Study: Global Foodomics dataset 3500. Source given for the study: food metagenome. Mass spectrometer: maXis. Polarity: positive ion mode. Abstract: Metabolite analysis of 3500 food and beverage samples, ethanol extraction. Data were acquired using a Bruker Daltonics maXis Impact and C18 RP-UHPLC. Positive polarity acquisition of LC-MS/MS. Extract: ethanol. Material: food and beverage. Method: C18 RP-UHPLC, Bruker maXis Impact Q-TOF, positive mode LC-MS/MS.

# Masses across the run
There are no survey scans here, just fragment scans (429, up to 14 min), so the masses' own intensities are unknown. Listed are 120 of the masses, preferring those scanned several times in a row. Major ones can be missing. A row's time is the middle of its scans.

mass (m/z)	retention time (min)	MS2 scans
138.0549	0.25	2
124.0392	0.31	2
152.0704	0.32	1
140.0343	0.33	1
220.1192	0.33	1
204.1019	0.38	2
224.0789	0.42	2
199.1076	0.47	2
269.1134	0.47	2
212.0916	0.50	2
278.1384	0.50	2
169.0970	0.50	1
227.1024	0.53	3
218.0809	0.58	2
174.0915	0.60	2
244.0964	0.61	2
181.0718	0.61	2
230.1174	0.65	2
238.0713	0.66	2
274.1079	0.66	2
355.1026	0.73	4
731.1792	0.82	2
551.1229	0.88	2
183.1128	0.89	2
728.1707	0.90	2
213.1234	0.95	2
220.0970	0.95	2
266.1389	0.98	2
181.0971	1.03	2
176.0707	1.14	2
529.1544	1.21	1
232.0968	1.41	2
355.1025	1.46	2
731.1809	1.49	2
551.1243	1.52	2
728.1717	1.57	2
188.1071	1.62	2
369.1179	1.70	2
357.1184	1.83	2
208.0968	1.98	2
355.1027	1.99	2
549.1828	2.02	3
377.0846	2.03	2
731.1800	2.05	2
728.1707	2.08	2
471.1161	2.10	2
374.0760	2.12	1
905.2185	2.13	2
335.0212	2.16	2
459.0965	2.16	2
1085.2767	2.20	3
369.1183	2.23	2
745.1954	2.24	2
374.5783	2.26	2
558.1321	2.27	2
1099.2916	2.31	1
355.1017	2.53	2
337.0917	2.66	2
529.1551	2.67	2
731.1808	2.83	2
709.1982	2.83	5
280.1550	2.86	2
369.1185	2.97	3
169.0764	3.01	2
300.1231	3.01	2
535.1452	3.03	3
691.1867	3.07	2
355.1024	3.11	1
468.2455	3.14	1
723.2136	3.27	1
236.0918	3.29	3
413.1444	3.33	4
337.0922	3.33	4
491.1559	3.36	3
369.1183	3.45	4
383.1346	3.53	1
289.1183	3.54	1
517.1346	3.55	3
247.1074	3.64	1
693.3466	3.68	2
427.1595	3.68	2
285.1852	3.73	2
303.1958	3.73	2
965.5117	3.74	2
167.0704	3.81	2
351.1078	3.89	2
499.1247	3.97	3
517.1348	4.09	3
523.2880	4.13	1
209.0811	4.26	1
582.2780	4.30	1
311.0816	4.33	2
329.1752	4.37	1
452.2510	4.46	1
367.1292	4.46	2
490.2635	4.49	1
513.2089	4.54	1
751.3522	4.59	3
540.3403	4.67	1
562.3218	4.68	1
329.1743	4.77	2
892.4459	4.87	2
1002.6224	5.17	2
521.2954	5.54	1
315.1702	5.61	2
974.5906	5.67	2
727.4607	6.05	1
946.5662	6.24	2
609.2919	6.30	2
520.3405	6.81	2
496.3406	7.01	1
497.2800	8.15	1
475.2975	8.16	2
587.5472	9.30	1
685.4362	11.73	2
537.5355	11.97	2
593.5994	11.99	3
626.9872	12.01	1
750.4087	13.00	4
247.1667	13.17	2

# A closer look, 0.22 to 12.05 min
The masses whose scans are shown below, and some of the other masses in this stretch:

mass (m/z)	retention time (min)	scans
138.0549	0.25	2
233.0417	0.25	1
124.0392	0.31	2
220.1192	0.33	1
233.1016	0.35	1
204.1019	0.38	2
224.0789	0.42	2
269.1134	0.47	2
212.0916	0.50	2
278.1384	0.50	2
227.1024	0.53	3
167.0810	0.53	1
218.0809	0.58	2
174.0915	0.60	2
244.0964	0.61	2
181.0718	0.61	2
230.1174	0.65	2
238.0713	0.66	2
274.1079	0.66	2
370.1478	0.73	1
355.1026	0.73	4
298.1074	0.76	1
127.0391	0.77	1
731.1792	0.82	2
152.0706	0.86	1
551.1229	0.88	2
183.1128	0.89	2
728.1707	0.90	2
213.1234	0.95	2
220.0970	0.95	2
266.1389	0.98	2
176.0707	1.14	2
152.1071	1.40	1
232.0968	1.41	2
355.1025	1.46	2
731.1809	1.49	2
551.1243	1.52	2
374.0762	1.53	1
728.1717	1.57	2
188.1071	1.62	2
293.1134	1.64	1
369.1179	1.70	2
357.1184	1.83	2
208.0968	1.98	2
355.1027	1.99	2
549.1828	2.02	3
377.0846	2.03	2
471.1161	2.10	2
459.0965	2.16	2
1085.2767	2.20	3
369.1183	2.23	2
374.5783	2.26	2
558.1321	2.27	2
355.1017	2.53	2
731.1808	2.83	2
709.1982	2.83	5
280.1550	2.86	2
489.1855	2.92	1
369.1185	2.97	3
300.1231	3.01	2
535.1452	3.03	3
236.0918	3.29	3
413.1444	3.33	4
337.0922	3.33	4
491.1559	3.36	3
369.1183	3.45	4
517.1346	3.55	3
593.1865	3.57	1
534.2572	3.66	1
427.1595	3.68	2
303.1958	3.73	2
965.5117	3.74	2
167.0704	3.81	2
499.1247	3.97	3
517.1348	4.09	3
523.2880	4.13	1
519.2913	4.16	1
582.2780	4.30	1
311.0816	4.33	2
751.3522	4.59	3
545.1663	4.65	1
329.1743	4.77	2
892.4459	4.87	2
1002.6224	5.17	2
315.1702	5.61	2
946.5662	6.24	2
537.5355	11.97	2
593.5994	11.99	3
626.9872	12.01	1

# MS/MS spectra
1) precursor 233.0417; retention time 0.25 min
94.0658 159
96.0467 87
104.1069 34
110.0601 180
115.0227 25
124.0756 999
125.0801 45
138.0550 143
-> Tentative composition C10H10NaO5+. This ion alone may not settle the call. Some main peaks are unassigned, so the spectrum may be mixed.

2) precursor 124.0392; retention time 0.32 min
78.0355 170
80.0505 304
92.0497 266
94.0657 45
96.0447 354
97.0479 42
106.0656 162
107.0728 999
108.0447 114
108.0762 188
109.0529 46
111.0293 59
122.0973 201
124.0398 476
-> Ion formula C6H6NO2+; adduct and structure open.

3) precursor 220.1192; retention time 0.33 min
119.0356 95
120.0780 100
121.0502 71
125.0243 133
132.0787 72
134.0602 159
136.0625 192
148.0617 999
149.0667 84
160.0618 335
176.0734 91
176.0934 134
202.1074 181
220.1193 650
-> [M+H]+ of C10H13N5O; best candidate, uncertain: Zeatin, CC(=CCNc1nc[nH]c2ncnc1-2)CO. Likely class: Imidazopyrimidines.
Annotated peaks: 119.0356 C5H3N4+; 121.0502 C5H5N4+; 134.0602 C8H8NO+; 136.0625 C5H6N5+; 148.0617 C6H6N5+; 160.0618 C7H6N5+; 176.0934 C8H10N5+
Chance of each structure for C10H13N5O [M+H]+: 0.50 Zeatin, CC(=CCNc1nc[nH]c2ncnc1-2)CO; 0.07 CC1(C)OC1CNc1ncnc2nc[nH]c12 (in silico); 0.04 3-ethyl-1-(7H-purin-6-yl)azetidin-3-ol, CCC1(O)CN(c2ncnc3nc[nH]c23)C1; 0.39 not listed

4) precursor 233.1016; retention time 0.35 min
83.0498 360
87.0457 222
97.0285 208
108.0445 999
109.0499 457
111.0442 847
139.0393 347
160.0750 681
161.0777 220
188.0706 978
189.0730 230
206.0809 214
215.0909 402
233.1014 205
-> Ion formula C10H17O6+; adduct and structure open. A better scan would help confirm this. Some main peaks are unassigned, so the spectrum may be mixed.

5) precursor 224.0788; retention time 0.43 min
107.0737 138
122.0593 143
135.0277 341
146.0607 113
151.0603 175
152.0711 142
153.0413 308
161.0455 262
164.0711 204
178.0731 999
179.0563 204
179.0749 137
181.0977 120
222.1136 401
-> C8H10N5O3+; most likely C8H9N5O3 as [M+H]+. No structure assigned.
Annotated peaks: 153.0413 C5H5N4O2+; 161.0455 C7H5N4O+; 178.0731 C7H8N5O+; 179.0563 C7H7N4O2+

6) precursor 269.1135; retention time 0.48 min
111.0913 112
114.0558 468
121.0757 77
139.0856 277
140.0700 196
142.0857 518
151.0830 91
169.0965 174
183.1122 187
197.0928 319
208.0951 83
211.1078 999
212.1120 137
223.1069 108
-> Tentative composition C12H17N2O5+.
Annotated peaks: 111.0913 C6H11N2+; 114.0558 C5H8NO2+; 121.0757 C7H9N2+; 140.0700 C7H10NO2+; 142.0857 C7H12NO2+; 169.0965 C8H13N2O2+; 183.1122 C9H15N2O2+; 197.0928 C9H13N2O3+; 211.1078 C10H15N2O3+

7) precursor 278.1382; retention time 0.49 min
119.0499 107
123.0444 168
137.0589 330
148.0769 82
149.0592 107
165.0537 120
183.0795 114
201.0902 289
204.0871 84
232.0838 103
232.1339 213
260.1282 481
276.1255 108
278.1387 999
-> Tentative composition C15H20NO4+. A better scan would help confirm this.

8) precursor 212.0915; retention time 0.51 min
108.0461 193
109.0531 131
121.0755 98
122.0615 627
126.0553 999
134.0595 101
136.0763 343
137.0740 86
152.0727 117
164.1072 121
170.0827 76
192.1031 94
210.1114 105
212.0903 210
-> C10H14NO4+; most likely C10H13NO4 as [M+H]+. No structure assigned. A better scan would help confirm this.
Annotated peaks: 109.0531 C6H7NO+•; 126.0553 C6H8NO2+; 134.0595 C8H8NO+; 136.0763 C8H10NO+; 212.0903 C10H14NO4+ precursor

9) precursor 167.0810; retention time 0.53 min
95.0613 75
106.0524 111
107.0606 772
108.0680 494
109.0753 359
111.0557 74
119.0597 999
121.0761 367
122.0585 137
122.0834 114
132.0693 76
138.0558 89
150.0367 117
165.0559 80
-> Tentative composition C8H11N2O2+. This ion alone may not settle the call.
Annotated peaks: 95.0613 C5H7N2+; 106.0524 C6H6N2+•; 107.0606 C6H7N2+; 108.0680 C6H8N2+•; 109.0753 C6H9N2+; 111.0557 C5H7N2O+; 119.0597 C7H7N2+; 121.0761 C7H9N2+; 122.0834 C7H10N2+•; 138.0558 C7H8NO2+

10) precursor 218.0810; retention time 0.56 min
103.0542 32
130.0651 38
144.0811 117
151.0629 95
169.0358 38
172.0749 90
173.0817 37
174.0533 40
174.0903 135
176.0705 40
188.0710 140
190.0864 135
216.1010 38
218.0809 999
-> C12H12NO3+; most likely C12H11NO3 as [M+H]+. No structure assigned.
Annotated peaks: 103.0542 C8H7+; 130.0651 C9H8N+; 144.0811 C10H10N+; 151.0629 C8H9NO2+•; 176.0705 C10H10NO2+; 188.0710 C11H10NO2+; 190.0864 C11H12NO2+; 218.0809 C12H12NO3+ precursor

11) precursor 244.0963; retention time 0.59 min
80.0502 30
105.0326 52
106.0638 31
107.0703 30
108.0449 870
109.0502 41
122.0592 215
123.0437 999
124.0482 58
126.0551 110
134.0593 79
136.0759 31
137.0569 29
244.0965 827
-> C14H14NO3+; most likely C14H13NO3 as [M+H]+. No structure assigned.
Annotated peaks: 108.0449 C6H6NO+; 123.0437 C7H7O2+; 126.0551 C6H8NO2+; 134.0593 C8H8NO+; 244.0965 C14H14NO3+ precursor

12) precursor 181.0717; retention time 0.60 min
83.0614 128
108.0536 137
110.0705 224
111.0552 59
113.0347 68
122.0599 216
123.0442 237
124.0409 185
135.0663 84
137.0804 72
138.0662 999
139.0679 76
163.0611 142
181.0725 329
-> [M+H]+ of C7H8N4O2, probably Theobromine, Cn1cnc2c1c(=O)[nH]c(=O)n2C. Likely class: Imidazopyrimidines.
Annotated peaks: 83.0614 C4H7N2+; 110.0705 C5H8N3+; 111.0552 C5H7N2O+; 113.0347 C4H5N2O2+; 135.0663 C6H7N4+; 138.0662 C6H8N3O+; 163.0611 C7H7N4O+; 181.0725 C7H9N4O2+ precursor
Chance of each structure for C7H8N4O2 [M+H]+: 0.88 Theobromine, Cn1cnc2c1c(=O)[nH]c(=O)n2C; 0.12 not listed

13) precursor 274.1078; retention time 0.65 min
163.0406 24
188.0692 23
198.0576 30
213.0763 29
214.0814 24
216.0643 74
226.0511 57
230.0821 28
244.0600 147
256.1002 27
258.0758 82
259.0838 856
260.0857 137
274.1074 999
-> C15H16NO4+; most likely C15H15NO4 as [M+H]+. No structure assigned. A better scan would help confirm this.
Annotated peaks: 226.0511 C13H8NO3+; 244.0600 C13H10NO4+; 258.0758 C14H12NO4+; 259.0838 C14H13NO4+•; 274.1074 C15H16NO4+ precursor

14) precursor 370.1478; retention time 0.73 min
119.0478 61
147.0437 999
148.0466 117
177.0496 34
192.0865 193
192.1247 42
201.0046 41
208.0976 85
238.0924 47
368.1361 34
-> C17H24NO8+; most likely C17H23NO8 as [M+H]+. No structure assigned.
Annotated peaks: 147.0437 C9H7O2+; 192.0865 C7H14NO5+; 208.0976 C11H14NO3+; 238.0924 C8H16NO7+
Chance of each structure for C17H23NO8 [M+H]+: 0.11 O=C(C=Cc1ccc(O)cc1)NCCOC1OC(CO)C(O)C(O)C1O (in silico); 0.08 O=C(C=Cc1ccc(OC2OC(CO)C(O)C(O)C2O)cc1)NCCO (in silico); 0.81 not listed

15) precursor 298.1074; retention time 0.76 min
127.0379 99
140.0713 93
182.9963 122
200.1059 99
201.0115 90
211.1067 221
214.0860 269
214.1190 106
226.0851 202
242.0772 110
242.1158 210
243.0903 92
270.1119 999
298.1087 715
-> Reads as metal adduct ion.

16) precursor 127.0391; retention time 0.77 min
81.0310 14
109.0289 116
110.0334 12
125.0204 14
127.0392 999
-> Tentative composition C6H7O3+. The call may need more than this one scan.
Annotated peaks: 109.0289 C6H5O2+; 127.0392 C6H7O3+ precursor

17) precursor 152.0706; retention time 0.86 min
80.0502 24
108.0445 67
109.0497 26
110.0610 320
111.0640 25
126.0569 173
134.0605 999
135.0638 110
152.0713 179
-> Tentative composition C8H10NO2+. The call may need more than this one scan.
Annotated peaks: 108.0445 C6H6NO+; 110.0610 C6H8NO+; 134.0605 C8H8NO+; 152.0713 C8H10NO2+ precursor

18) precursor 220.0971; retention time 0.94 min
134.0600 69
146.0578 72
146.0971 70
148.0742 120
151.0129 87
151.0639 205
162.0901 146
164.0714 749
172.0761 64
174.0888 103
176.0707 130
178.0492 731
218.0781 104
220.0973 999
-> Tentative composition C12H14NO3+. This ion alone may not settle the call.
Annotated peaks: 134.0600 C8H8NO+; 146.0971 C10H12N+; 151.0639 C8H9NO2+•; 164.0714 C9H10NO2+; 172.0761 C11H10NO+; 176.0707 C10H10NO2+; 178.0492 C9H8NO3+; 220.0973 C12H14NO3+ precursor

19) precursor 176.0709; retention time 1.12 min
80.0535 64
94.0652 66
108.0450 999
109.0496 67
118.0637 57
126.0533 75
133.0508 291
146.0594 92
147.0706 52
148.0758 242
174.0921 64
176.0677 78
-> C10H10NO2+; most likely C10H9NO2 as [M+H]+. No structure assigned. A better scan would help confirm this.
Annotated peaks: 94.0652 C6H8N+; 108.0450 C6H6NO+; 146.0594 C9H8NO+; 148.0758 C9H10NO+

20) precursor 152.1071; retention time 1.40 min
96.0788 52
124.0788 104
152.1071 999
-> Ion formula C9H14NO+; adduct and structure open. A better scan would help confirm this.

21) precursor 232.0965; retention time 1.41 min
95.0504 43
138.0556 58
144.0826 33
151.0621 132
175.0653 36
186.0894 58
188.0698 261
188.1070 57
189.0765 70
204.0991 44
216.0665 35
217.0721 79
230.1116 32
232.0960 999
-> Ion formula C13H14NO3+; adduct and structure open. A better scan would help confirm this.

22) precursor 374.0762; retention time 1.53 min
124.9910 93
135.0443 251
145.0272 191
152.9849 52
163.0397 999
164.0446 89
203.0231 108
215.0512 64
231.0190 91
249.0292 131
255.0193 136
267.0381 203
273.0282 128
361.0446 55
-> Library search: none. No confident formula.

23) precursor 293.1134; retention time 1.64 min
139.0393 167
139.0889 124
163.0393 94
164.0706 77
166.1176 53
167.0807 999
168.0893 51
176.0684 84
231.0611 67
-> Tentative composition C14H17N2O5+. This ion alone may not settle the call.
Annotated peaks: 139.0393 C7H7O3+; 163.0393 C9H7O3+; 164.0706 C9H10NO2+; 167.0807 C8H11N2O2+

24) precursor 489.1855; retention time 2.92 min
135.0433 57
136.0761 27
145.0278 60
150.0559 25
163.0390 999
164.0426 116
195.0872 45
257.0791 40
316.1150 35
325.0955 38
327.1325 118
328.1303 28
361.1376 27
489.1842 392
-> C22H30N2NaO9+; most likely C22H30N2O9 as [M+Na]+. No structure assigned. This ion alone may not settle the call.
Annotated peaks: 135.0433 C8H7O2+; 145.0278 C9H5O2+; 163.0390 C9H7O3+; 195.0872 C7H15O6+; 257.0791 C13H14NaO4+; 327.1325 C16H20N2NaO4+; 489.1842 C22H30N2NaO9+ precursor

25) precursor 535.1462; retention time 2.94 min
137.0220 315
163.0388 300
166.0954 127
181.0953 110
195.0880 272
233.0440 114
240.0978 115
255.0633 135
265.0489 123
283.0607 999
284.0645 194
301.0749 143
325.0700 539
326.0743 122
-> Tentative composition C25H27O13+. A better scan would help confirm this.
Annotated peaks: 163.0388 C9H7O3+; 233.0440 C12H9O5+; 265.0489 C16H9O4+; 283.0607 C16H11O5+; 325.0700 C18H13O6+

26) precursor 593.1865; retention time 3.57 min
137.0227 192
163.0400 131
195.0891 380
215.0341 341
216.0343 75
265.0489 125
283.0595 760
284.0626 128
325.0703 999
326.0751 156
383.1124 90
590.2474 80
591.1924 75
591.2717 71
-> Tentative composition C28H33O14+.
Annotated peaks: 137.0227 C7H5O3+; 163.0400 C9H7O3+; 215.0341 C12H7O4+; 265.0489 C16H9O4+; 283.0595 C16H11O5+; 325.0703 C18H13O6+; 383.1124 C21H19O7+

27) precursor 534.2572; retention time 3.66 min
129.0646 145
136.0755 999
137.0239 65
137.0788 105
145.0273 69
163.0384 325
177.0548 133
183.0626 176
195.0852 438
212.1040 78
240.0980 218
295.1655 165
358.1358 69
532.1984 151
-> C25H36N5O8+; most likely C25H35N5O8 as [M+H]+. No structure assigned. Likely class: Polypeptides.
Annotated peaks: 136.0755 C8H10NO+; 137.0239 C7H5O3+; 163.0384 C9H7O3+; 177.0548 C10H9O3+; 212.1040 C9H14N3O3+; 240.0980 C10H14N3O4+; 295.1655 C15H23N2O4+; 358.1358 C13H20N5O7+
Chance of each structure for C25H35N5O8 [M+H]+: 0.11 CC(C)CC(NC(=O)C(Cc1ccc(O)cc1)NC(=O)C(CCC(N)=O)NC(=O)C1CCC(=O)N1)C(=O)O (in silico); 0.06 CCC(C)C(NC(=O)C(Cc1ccc(O)cc1)NC(=O)C(CCC(N)=O)NC(=O)C1CCC(=O)N1)C(=O)O (in silico); 0.83 not listed

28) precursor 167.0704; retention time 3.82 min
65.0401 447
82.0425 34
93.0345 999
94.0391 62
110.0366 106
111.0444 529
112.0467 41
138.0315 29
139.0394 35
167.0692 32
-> Tentative composition C9H11O3+. The call may need more than this one scan.
Annotated peaks: 93.0345 C6H5O+; 110.0366 C6H6O2+•; 111.0444 C6H7O2+; 167.0692 C9H11O3+ precursor
Chance of each structure for C9H10O3 [M+H]+: 0.51 3-Ethoxy-4-hydroxybenzaldehyde, CCOc1cc(C=O)ccc1O; 0.49 not listed

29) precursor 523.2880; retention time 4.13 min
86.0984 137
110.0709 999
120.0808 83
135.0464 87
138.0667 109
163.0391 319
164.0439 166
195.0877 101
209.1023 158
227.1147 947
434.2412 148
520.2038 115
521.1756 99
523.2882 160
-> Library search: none. No confident formula. Low-mass fragments fit 120.0808 C8H10N+, 110.0709 C5H8N3+.

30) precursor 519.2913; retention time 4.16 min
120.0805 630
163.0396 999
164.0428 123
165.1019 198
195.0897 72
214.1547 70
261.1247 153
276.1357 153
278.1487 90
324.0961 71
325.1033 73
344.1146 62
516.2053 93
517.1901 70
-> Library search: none. No confident formula. Low-mass fragments fit 120.0805 C8H10N+.

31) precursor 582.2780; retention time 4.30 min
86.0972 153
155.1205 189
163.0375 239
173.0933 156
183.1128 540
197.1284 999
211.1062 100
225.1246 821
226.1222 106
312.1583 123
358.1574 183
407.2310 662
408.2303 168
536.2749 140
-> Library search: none. No confident formula. Low-mass fragments fit 86.0972 C5H12N+.

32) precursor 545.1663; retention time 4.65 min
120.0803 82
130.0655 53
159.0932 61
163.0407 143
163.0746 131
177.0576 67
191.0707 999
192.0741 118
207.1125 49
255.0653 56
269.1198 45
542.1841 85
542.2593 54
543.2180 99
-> C27H29O12+; most likely C27H28O12 as [M+H]+. No structure assigned. Likely class: Organooxygen compounds. A better scan would help confirm this.
Annotated peaks: 163.0746 C10H11O2+; 191.0707 C11H11O3+; 255.0653 C15H11O4+
Chance of each structure for C27H28O12 [M+H]+: 0.06 COc1ccc(C=CC(=O)OC2C(O)CC(O)(C(=O)O)CC2OC(=O)C=Cc2ccc(O)c(O)c2)cc1OC (in silico); 0.05 COc1ccc(C=CC(=O)OC2CC(O)(C(=O)O)CC(O)C2OC(=O)C=Cc2ccc(O)c(OC)c2)cc1O; 0.89 not listed

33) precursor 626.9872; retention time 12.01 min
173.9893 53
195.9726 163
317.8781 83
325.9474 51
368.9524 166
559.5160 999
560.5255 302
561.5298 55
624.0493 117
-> Reads as inorganic or metal-containing ion.

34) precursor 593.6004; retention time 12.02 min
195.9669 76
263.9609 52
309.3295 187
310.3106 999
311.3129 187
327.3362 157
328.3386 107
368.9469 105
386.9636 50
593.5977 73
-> Tentatively CCCCCCCCCCCCCCCCCC(=O)NCCNC(=O)CCCCCCCCCCCCCCCCC or a related isomer (C38H76N2O2, [M+H]+). A better scan would help confirm this.
Annotated peaks: 310.3106 C20H40NO+; 327.3362 C20H43N2O+; 593.5977 C38H77N2O2+ precursor

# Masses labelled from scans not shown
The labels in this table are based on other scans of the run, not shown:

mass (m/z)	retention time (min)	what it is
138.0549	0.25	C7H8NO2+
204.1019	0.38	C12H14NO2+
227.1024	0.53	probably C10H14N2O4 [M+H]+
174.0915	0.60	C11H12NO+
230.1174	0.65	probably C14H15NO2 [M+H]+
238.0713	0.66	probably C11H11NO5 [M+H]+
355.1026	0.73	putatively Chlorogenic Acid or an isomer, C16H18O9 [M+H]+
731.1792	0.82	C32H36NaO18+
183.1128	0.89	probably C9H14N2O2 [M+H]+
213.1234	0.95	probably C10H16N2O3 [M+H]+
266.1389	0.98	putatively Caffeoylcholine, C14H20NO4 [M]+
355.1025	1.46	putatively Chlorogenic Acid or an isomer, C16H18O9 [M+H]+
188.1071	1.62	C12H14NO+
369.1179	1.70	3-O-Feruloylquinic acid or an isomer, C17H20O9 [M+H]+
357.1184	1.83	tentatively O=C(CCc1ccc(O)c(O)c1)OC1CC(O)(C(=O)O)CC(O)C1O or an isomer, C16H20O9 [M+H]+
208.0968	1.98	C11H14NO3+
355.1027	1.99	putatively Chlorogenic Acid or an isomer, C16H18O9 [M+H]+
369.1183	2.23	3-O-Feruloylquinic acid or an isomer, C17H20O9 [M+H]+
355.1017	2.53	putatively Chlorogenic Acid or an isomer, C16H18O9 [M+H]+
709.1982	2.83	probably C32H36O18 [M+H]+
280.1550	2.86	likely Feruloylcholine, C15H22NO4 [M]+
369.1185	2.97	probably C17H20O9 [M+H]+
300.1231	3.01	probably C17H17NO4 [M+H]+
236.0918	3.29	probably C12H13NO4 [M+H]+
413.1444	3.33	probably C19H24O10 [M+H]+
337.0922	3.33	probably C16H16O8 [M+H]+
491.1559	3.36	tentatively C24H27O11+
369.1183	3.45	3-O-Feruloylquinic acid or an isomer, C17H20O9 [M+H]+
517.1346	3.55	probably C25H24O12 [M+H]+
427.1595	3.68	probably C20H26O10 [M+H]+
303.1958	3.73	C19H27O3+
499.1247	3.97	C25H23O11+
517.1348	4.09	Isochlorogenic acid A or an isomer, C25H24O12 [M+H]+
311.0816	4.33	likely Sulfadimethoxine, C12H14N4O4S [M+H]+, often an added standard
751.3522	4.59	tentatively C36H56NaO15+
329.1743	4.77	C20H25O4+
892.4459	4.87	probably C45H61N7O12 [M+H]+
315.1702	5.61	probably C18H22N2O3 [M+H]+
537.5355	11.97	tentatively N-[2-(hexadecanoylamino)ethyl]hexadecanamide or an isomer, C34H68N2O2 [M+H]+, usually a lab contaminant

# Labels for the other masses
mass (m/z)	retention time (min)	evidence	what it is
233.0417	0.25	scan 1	tentatively C10H10NaO5+ (the spectrum may be mixed)
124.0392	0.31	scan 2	probably C6H6NO2+
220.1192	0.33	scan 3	tentatively Zeatin, C10H13N5O [M+H]+
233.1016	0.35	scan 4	probably C10H17O6+ (the spectrum may be mixed)
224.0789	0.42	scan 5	probably C8H9N5O3 [M+H]+
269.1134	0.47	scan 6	tentatively C12H17N2O5+
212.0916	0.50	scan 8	probably C10H13NO4 [M+H]+
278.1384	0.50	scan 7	tentatively C15H20NO4+
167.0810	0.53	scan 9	tentatively C8H11N2O2+
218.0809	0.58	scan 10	probably C12H11NO3 [M+H]+
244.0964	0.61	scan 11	probably C14H13NO3 [M+H]+
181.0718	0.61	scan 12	likely Theobromine, C7H8N4O2 [M+H]+
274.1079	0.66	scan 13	probably C15H15NO4 [M+H]+
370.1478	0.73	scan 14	probably C17H23NO8 [M+H]+
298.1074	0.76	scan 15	probably a metal adduct ion
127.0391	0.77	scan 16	tentatively C6H7O3+
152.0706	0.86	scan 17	tentatively C8H10NO2+
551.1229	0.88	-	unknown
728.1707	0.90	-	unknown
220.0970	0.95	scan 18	tentatively C12H14NO3+
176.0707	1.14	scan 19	probably C10H9NO2 [M+H]+
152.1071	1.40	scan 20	probably C9H14NO+
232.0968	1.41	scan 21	probably C13H14NO3+
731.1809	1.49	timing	probably [2M+Na]+ of the molecule that gives 355.1025 (putatively Chlorogenic Acid or an isomer)
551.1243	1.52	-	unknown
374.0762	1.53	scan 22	unknown
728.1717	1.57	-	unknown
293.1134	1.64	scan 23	tentatively C14H17N2O5+
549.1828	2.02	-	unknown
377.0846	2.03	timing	probably [M+Na]+ of the molecule that gives 355.1027 (putatively Chlorogenic Acid or an isomer)
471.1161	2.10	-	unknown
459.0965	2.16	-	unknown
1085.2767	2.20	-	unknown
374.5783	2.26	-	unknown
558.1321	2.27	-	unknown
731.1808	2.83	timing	probably [M+Na]+ of the molecule that gives 709.1982 (C32H36O18)
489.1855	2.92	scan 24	probably C22H30N2O9 [M+Na]+
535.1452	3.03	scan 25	tentatively C25H27O13+
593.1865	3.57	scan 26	tentatively C28H33O14+
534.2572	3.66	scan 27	probably C25H35N5O8 [M+H]+
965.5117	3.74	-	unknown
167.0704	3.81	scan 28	tentatively C9H11O3+
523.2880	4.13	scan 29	unknown
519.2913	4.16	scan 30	unknown
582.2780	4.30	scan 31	unknown
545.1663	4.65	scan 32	probably C27H28O12 [M+H]+
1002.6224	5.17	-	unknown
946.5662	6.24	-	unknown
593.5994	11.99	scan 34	tentatively CCCCCCCCCCCCCCCCCC(=O)NCCNC(=O)CCCCCCCCCCCCCCCCC or an isomer, C38H76N2O2 [M+H]+, usually a lab contaminant
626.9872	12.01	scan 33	probably an inorganic or metal-containing ion

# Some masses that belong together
- At 1.46 min, 2 masses probably come from one molecule, putatively Chlorogenic Acid or an isomer (C16H18O9): 355.1025 [M+H]+ and 731.1809 [2M+Na]+.
- At 1.99 min, 2 masses probably come from one molecule, putatively Chlorogenic Acid or an isomer (C16H18O9): 355.1027 [M+H]+ and 377.0846 [M+Na]+.
- At 2.83 min, 2 masses probably come from one molecule, C32H36O18: 709.1982 [M+H]+ and 731.1808 [M+Na]+.